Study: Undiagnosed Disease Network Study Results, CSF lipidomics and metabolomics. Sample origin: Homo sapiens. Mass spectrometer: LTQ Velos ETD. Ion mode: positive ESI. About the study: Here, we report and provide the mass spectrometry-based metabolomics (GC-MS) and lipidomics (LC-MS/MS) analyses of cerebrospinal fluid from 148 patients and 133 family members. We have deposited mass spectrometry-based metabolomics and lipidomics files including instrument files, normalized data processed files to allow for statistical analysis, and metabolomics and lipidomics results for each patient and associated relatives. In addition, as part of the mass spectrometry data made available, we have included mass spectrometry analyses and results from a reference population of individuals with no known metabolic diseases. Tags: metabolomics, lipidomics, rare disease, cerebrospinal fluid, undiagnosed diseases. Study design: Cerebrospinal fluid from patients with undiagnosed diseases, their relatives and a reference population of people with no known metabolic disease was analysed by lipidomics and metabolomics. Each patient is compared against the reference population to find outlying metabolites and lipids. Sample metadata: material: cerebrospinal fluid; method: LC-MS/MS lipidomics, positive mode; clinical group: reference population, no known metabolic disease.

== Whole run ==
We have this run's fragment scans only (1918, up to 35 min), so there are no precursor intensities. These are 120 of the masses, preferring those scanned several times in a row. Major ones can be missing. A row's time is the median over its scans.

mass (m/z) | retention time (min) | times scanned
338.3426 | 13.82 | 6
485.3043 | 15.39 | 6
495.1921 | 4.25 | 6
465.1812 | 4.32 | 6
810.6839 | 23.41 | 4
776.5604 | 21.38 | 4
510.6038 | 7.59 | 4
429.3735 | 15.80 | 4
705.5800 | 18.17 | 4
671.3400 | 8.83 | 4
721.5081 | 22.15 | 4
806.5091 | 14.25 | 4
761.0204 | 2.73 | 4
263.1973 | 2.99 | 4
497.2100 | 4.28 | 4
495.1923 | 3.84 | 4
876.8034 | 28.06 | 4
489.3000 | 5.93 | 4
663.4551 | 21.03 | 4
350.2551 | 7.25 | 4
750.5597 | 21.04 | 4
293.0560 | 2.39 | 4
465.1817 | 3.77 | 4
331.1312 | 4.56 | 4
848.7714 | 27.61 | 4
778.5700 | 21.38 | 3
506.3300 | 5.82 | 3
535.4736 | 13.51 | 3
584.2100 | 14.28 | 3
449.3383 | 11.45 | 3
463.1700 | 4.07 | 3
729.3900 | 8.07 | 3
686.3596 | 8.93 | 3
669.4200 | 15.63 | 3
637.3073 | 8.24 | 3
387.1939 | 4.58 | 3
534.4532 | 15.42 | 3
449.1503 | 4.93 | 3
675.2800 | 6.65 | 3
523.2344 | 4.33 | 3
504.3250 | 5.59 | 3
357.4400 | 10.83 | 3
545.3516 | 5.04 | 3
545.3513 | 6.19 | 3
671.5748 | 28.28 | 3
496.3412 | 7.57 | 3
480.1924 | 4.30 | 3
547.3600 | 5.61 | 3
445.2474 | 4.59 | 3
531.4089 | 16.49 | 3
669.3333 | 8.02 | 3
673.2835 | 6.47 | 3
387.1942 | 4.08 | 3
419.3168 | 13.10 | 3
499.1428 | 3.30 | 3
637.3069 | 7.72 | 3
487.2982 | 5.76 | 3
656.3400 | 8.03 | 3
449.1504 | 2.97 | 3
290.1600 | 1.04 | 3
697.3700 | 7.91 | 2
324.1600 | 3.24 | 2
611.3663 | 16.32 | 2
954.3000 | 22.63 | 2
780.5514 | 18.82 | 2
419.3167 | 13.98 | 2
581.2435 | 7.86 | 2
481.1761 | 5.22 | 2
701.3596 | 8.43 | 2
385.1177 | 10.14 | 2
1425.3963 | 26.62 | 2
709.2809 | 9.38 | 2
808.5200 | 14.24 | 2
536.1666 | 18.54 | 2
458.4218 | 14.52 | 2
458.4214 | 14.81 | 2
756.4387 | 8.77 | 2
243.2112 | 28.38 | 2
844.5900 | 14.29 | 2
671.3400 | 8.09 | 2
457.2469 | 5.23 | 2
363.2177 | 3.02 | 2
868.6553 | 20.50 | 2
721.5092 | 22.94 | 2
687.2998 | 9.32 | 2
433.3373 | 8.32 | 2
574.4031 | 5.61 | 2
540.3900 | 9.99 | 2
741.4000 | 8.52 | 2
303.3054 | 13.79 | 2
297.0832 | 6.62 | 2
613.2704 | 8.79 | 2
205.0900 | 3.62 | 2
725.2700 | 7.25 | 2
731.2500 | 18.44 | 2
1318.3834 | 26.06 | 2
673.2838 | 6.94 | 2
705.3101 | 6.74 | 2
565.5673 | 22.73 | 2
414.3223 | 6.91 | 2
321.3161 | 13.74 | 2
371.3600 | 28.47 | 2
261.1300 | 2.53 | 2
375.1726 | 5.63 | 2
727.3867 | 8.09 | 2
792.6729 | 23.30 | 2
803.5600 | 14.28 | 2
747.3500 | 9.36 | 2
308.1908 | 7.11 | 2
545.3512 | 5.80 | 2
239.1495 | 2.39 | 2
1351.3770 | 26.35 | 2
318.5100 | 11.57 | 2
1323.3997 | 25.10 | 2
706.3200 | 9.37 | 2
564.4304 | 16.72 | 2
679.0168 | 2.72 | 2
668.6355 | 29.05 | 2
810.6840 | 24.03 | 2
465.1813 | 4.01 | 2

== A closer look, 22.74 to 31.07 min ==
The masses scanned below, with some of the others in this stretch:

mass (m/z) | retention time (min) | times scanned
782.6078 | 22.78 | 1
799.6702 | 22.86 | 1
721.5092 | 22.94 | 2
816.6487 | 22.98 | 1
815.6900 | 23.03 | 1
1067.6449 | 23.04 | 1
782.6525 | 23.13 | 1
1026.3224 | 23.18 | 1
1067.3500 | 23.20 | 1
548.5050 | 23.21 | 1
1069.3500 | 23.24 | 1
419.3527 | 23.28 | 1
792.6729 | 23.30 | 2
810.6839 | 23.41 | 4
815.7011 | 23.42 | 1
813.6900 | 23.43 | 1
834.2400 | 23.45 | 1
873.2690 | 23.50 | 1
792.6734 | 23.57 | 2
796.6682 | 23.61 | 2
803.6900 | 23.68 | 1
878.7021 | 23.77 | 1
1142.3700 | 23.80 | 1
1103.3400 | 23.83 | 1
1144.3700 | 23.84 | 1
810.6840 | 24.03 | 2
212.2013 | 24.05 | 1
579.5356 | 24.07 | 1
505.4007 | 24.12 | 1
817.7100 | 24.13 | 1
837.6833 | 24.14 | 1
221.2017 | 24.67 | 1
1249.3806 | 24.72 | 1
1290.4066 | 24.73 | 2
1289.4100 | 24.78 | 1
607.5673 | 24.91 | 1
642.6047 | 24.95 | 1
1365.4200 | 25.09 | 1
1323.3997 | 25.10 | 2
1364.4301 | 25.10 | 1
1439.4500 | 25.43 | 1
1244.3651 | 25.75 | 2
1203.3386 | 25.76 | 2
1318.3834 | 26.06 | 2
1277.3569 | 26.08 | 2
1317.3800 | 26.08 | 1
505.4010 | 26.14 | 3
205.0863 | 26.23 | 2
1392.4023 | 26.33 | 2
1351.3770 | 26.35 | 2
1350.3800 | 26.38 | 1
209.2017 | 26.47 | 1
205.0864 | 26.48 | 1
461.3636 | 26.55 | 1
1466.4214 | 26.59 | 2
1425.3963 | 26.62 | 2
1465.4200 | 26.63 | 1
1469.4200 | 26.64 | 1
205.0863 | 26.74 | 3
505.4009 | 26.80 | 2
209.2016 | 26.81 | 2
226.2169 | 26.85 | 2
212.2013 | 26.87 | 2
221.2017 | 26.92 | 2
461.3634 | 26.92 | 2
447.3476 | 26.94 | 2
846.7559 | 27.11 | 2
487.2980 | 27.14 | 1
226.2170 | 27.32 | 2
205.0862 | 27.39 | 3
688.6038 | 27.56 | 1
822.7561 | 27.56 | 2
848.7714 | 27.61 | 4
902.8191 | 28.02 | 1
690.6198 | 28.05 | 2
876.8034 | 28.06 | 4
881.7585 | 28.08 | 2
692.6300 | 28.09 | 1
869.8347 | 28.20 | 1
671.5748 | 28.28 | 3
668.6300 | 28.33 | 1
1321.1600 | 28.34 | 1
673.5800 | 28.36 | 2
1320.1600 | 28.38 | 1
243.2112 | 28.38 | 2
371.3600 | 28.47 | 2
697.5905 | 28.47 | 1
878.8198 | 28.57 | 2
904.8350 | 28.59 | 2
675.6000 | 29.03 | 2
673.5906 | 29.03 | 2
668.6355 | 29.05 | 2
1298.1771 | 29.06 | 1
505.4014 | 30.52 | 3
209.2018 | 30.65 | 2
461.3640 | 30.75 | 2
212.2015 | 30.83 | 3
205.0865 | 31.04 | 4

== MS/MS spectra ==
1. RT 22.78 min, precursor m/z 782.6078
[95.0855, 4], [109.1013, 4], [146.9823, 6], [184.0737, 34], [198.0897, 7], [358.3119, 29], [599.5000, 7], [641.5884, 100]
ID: Composition C45H85NO7P+; not identified further. Likely class: Glycerophospholipids.
Peaks:
m/z 641.5884 C43H77O3+
m/z 358.3119 C24H40NO+
m/z 198.0897 C6H17NO4P+
m/z 184.0737 C5H15NO4P+
m/z 109.1013 C8H13+
m/z 95.0855 C7H11+

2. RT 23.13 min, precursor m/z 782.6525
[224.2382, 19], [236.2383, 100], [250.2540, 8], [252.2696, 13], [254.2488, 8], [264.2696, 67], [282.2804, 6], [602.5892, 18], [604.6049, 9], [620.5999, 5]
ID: [M+H]+ of HexCer 40:2;O2, C46H87NO8 (rule-based lipid annotation). Sum composition; the individual chains are not resolved.
Peaks:
m/z 620.5999 C40H78NO3+
m/z 604.6049 C40H78NO2+
m/z 602.5892 C40H76NO2+
m/z 282.2804 C18H36NO+
m/z 264.2696 C18H34N+
m/z 254.2488 C16H32NO+
m/z 252.2696 C17H34N+
m/z 250.2540 C17H32N+
m/z 236.2383 C16H30N+
m/z 224.2382 C15H30N+

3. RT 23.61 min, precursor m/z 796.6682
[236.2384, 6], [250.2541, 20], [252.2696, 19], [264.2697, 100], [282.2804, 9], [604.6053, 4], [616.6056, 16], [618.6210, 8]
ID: Lipid: HexCer 18:1;O2/23:1 (C47H89NO8, [M+H]+). Double-bond positions are not determined.
Peaks:
m/z 618.6210 C41H80NO2+
m/z 616.6056 C41H78NO2+
m/z 604.6053 C40H78NO2+
m/z 282.2804 C18H36NO+
m/z 264.2697 C18H34N+
m/z 252.2696 C17H34N+
m/z 250.2541 C17H32N+
m/z 236.2384 C16H30N+

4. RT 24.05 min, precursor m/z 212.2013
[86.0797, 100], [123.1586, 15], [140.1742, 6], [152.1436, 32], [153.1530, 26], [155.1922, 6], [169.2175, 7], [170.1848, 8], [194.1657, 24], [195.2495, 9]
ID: Ion C13H26NO+, likely [M+H]+ of C13H25NO; structure open.

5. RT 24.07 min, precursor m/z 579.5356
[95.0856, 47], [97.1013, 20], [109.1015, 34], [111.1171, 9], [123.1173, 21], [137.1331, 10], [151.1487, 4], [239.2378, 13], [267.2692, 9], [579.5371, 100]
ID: Composition C37H71O4+; not identified further. Likely class: Glycerolipids.
Peaks:
m/z 579.5371 C37H71O4+ precursor
m/z 267.2692 C18H35O+
m/z 239.2378 C16H31O+
m/z 151.1487 C11H19+
m/z 137.1331 C10H17+
m/z 123.1173 C9H15+
m/z 111.1171 C8H15+
m/z 109.1015 C8H13+
m/z 97.1013 C7H13+
m/z 95.0856 C7H11+

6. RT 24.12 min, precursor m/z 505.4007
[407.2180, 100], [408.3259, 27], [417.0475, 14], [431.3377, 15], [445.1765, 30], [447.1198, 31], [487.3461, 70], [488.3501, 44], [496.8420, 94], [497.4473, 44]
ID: Tentative composition C30H53N2O4+. A better scan would help confirm this.

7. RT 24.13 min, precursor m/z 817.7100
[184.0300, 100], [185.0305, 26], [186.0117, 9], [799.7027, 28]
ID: Tentative composition C47H96N2O6P+. What was isolated is the M+2 isotope of that ion.

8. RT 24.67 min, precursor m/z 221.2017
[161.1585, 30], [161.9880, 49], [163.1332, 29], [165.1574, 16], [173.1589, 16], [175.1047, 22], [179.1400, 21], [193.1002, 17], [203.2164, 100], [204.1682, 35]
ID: Not annotated.

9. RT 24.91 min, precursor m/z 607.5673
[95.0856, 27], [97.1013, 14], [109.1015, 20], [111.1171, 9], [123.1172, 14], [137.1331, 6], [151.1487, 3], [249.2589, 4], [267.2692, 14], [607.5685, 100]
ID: Composition C39H75O4+; not identified further. Likely class: Glycerolipids.
Peaks:
m/z 607.5685 C39H75O4+ precursor
m/z 267.2692 C18H35O+
m/z 249.2589 C18H33+
m/z 151.1487 C11H19+
m/z 137.1331 C10H17+
m/z 123.1172 C9H15+
m/z 111.1171 C8H15+
m/z 109.1015 C8H13+
m/z 97.1013 C7H13+
m/z 95.0856 C7H11+

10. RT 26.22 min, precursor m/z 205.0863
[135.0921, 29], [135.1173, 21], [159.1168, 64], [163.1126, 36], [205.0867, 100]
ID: Tentative composition C12H13O3+. A better scan would help confirm this.

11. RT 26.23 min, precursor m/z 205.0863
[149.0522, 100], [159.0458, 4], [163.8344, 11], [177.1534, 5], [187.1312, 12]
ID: Tentative composition C12H13O3+. A better scan would help confirm this. Much of the strong signal is not assigned to this ion.

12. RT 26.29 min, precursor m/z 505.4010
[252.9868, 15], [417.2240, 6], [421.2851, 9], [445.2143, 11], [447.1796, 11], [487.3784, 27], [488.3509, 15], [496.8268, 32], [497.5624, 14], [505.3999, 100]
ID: Tentative composition C30H53N2O4+. A better scan would help confirm this.

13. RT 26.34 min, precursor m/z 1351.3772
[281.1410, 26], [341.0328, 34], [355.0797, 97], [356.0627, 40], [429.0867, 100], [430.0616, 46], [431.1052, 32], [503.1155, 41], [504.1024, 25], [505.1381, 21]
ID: Likely siloxane background ion. A better scan would help confirm this.

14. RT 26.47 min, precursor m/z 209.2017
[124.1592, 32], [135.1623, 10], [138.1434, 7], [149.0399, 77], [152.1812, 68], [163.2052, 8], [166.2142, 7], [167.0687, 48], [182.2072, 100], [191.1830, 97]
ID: Composition C13H25N2+; not identified further. A better scan would help confirm this.

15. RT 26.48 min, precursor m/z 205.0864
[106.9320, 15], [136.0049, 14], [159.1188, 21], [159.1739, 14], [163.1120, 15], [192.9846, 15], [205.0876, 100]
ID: Tentative composition C12H13O3+. A better scan would help confirm this.

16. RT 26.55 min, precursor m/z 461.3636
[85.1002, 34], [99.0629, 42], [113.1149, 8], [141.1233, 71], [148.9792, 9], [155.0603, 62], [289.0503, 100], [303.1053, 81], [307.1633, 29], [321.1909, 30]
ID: Tentative composition C29H49O4+. A better scan would help confirm this. Much of the strong signal is not assigned to this ion.

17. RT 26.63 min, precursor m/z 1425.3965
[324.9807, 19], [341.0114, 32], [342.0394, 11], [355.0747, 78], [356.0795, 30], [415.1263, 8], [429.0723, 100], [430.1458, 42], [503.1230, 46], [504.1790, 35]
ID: Likely siloxane background ion. A better scan would help confirm this.

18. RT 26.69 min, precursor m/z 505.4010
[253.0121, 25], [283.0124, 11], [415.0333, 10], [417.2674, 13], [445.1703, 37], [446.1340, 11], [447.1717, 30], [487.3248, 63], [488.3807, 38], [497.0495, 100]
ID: Tentative composition C30H53N2O4+. A better scan would help confirm this.

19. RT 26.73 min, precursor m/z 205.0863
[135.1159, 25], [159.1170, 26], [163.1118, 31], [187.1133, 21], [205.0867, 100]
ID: Composition C12H13O3+; not identified further. A better scan would help confirm this.

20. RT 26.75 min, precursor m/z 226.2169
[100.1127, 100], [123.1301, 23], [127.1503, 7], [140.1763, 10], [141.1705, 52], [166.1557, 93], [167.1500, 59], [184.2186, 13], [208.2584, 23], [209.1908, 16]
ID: Losses from the precursor: NH3 to 209.1908. By mass alone: 100.1127 C6H14N+.

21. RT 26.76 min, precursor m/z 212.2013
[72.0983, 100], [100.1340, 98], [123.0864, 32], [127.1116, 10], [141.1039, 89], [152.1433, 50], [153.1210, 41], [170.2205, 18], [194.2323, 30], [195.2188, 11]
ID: Tentative composition C13H26NO+. Much of the strong signal is not assigned to this ion.

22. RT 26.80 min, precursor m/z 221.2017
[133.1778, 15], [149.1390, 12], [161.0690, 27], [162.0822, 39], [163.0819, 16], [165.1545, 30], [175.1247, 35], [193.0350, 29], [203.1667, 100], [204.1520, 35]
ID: Tentative composition C14H25N2+.

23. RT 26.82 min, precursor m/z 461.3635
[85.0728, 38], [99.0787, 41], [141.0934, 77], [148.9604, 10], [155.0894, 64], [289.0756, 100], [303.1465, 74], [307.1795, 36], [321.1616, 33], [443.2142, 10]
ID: Tentative composition C29H49O4+. A better scan would help confirm this. Much of the strong signal is not assigned to this ion.

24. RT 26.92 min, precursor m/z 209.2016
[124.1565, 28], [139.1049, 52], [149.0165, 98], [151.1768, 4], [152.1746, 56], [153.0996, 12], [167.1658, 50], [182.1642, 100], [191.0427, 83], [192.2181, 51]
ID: Tentative composition C13H25N2+. A better scan would help confirm this.

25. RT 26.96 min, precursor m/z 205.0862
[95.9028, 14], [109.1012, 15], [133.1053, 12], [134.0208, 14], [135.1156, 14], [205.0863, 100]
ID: Ion C12H13O3+, likely [M+H]+ of C12H12O3; structure open.

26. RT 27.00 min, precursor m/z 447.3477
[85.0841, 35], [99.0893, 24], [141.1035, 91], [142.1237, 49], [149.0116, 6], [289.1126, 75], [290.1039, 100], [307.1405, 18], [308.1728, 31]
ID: Composition C28H47O4+; not identified further. A better scan would help confirm this. Much of the strong signal is not assigned to this ion.

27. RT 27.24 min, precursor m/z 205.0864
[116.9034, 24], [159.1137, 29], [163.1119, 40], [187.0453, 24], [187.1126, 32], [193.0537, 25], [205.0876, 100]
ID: Tentative composition C12H13O3+. A better scan would help confirm this.

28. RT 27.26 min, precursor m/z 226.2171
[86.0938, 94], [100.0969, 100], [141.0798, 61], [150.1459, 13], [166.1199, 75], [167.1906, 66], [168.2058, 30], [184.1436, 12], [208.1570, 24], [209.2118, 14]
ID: Tentative composition C14H28NO+. A better scan would help confirm this. Much of the strong signal is not assigned to this ion.

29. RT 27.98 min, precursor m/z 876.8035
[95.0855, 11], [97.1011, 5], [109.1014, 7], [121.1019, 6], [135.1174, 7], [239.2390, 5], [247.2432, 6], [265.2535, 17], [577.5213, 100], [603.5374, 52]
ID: [M+NH4]+ of TG 52:2, C55H102O6 (rule-based lipid annotation). Sum composition; the individual chains are not resolved.
Peaks:
m/z 603.5374 C39H71O4+
m/z 577.5213 C37H69O4+
m/z 265.2535 C18H33O+
m/z 247.2432 C18H31+
m/z 135.1174 C10H15+
m/z 121.1019 C9H13+
m/z 109.1014 C8H13+
m/z 97.1011 C7H13+
m/z 95.0855 C7H11+

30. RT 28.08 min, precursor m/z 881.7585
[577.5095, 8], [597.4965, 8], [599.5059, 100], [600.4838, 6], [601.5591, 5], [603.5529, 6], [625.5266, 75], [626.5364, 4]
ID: Comes out with scan 29, and the two masses fit one molecule, C55H102O6, as [M+NH4]+ there and [M+Na]+ here. That would make the ion C55H102NaO6+.
Peaks:
m/z 601.5591 C40H73O3+
m/z 599.5059 C39H67O4+

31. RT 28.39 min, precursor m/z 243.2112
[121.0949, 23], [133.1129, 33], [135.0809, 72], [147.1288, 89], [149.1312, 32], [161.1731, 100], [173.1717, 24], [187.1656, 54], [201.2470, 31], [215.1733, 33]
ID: Composition C18H27+; not identified further. A better scan would help confirm this. Much of the strong signal is not assigned to this ion.

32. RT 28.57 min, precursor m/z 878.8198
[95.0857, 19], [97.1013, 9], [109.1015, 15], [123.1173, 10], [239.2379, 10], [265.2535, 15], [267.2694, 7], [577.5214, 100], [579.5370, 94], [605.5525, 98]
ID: Lipid: TG 52:1 (C55H104O6, [M+NH4]+).
Peaks:
m/z 605.5525 C39H73O4+
m/z 579.5370 C37H71O4+
m/z 577.5214 C37H69O4+
m/z 267.2694 C18H35O+
m/z 265.2535 C18H33O+
m/z 239.2379 C16H31O+
m/z 123.1173 C9H15+
m/z 109.1015 C8H13+
m/z 97.1013 C7H13+
m/z 95.0857 C7H11+

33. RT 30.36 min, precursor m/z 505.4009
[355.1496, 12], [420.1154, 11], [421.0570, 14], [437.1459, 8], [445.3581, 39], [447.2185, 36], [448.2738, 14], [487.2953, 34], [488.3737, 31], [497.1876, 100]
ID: Tentative composition C30H53N2O4+.

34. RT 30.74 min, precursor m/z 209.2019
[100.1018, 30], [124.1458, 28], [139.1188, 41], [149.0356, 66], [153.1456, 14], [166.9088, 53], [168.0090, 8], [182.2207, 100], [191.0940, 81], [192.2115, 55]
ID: Likely siloxane background ion. A better scan would help confirm this.

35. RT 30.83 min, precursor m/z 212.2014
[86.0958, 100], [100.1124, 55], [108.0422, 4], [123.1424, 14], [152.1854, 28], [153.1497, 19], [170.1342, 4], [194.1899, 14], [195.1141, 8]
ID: Tentative composition C13H26NO+.
Peaks:
m/z 100.1124 C6H14N+
m/z 86.0958 C5H12N+

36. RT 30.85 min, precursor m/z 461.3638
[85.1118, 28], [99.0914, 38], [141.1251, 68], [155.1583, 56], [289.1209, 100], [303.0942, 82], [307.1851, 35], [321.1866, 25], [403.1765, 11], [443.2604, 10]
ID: Tentative composition C29H49O4+. Another ion of the same compound would help confirm this. Much of the strong signal is not assigned to this ion.

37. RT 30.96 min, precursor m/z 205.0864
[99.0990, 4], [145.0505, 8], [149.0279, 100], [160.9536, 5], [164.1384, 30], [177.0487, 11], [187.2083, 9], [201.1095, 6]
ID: Composition C12H13O3+; not identified further. A better scan would help confirm this. Much of the strong signal is not assigned to this ion.

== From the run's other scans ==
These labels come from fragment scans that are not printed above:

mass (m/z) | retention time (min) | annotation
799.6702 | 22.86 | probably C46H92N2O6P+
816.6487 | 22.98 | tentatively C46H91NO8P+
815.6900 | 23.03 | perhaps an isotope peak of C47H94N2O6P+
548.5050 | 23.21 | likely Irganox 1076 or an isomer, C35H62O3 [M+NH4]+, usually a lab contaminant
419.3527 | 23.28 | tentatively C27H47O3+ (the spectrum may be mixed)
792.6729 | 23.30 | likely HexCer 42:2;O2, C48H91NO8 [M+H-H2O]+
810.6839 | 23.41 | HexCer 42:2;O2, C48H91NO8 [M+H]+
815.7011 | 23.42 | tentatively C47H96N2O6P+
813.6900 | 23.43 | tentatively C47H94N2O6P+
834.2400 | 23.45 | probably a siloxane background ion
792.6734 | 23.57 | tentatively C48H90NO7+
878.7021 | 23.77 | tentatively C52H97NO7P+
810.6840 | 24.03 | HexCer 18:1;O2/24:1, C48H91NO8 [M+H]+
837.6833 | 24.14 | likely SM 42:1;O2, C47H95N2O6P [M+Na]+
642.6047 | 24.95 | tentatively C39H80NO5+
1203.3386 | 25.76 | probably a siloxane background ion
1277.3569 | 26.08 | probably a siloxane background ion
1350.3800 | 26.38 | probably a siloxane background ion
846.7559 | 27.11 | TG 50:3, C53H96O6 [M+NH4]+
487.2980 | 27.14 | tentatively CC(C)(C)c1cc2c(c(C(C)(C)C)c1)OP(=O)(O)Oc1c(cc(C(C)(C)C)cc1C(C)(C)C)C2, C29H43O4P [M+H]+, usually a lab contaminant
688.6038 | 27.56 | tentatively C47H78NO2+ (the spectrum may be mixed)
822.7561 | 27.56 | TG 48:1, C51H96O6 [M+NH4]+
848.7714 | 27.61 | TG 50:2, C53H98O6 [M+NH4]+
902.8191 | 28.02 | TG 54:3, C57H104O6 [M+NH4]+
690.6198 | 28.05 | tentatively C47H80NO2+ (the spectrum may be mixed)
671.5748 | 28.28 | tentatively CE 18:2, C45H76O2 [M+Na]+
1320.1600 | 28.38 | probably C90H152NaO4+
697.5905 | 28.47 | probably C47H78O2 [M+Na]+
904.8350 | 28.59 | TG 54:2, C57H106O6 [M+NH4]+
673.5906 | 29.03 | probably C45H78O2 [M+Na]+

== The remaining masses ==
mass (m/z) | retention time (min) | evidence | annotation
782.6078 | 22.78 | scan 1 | C45H85NO7P+
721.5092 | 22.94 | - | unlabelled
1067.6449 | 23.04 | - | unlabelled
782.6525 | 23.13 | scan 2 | HexCer 40:2;O2, C46H87NO8 [M+H]+
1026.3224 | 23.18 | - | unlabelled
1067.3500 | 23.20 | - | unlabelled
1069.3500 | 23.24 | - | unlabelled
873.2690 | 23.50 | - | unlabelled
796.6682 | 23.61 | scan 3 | HexCer 18:1;O2/23:1, C47H89NO8 [M+H]+
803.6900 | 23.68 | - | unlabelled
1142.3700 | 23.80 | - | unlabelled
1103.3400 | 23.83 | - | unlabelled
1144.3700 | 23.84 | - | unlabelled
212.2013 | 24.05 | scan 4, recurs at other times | probably C13H25NO [M+H]+ (perhaps background, or a peak's tail)
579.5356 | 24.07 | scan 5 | C37H71O4+
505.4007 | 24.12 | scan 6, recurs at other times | tentatively C30H53N2O4+ (perhaps background, or a peak's tail)
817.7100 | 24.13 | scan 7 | perhaps an isotope peak of C47H96N2O6P+
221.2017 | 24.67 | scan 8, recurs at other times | unlabelled (perhaps background, or a peak's tail)
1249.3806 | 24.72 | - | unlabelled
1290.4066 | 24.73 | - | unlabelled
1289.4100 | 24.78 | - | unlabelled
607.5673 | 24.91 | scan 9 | C39H75O4+
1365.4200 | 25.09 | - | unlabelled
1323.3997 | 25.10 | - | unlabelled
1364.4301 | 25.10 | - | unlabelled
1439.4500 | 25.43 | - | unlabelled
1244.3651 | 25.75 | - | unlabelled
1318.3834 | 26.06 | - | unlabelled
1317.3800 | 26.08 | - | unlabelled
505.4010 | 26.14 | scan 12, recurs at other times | tentatively C30H53N2O4+ (perhaps background, or a peak's tail)
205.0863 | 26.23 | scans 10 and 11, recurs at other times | tentatively C12H13O3+ (perhaps background, or a peak's tail)
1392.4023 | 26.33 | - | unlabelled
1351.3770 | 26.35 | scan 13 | probably a siloxane background ion
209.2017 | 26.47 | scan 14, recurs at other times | probably C13H25N2+ (perhaps background, or a peak's tail)
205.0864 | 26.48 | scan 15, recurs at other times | tentatively C12H13O3+ (perhaps background, or a peak's tail)
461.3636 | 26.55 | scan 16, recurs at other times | tentatively C29H49O4+ (the spectrum may be mixed) (perhaps background, or a peak's tail)
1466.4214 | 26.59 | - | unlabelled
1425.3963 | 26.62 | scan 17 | probably a siloxane background ion
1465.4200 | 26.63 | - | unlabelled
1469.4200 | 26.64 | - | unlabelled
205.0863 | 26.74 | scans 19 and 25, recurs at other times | probably C12H12O3 [M+H]+ (perhaps background, or a peak's tail)
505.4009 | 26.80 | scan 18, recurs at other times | tentatively C30H53N2O4+ (perhaps background, or a peak's tail)
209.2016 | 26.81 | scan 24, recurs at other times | tentatively C13H25N2+ (perhaps background, or a peak's tail)
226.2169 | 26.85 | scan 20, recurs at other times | unlabelled (perhaps background, or a peak's tail)
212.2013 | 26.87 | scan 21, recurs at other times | tentatively C13H26NO+ (the spectrum may be mixed) (perhaps background, or a peak's tail)
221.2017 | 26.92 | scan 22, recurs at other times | tentatively C14H25N2+ (perhaps background, or a peak's tail)
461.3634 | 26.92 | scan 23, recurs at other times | tentatively C29H49O4+ (the spectrum may be mixed) (perhaps background, or a peak's tail)
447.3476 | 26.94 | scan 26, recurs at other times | probably C28H47O4+ (the spectrum may be mixed) (perhaps background, or a peak's tail)
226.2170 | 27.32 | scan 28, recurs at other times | tentatively C14H28NO+ (the spectrum may be mixed) (perhaps background, or a peak's tail)
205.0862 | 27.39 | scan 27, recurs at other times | tentatively C12H13O3+ (perhaps background, or a peak's tail)
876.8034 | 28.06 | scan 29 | TG 52:2, C55H102O6 [M+NH4]+
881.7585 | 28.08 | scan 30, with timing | probably [M+Na]+ of the molecule that gives 876.8034 (TG 52:2)
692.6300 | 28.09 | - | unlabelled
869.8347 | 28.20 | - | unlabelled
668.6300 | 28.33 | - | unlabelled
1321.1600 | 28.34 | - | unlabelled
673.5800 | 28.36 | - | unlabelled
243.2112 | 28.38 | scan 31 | probably C18H27+ (the spectrum may be mixed)
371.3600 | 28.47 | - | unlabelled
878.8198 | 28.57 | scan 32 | TG 52:1, C55H104O6 [M+NH4]+
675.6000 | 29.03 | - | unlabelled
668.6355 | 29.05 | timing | probably [M+NH4]+ of the molecule that gives 673.5906 (C45H78O2)
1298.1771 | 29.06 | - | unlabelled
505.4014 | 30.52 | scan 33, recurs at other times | tentatively C30H53N2O4+ (perhaps background, or a peak's tail)
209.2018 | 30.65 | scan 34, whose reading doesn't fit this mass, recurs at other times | unlabelled (perhaps background, or a peak's tail)
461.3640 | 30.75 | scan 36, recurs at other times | tentatively C29H49O4+ (the spectrum may be mixed) (perhaps background, or a peak's tail)
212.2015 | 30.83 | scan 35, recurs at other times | tentatively C13H26NO+ (perhaps background, or a peak's tail)
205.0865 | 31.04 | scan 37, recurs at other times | probably C12H13O3+ (the spectrum may be mixed) (perhaps background, or a peak's tail)

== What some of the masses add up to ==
- At 28.06 min, 2 masses probably come from one molecule, TG 52:2 (C55H102O6): 876.8034 [M+NH4]+ and 881.7585 [M+Na]+.
- At 29.03 min, 2 masses probably come from one molecule, C45H78O2: 673.5906 [M+Na]+ and 668.6355 [M+NH4]+.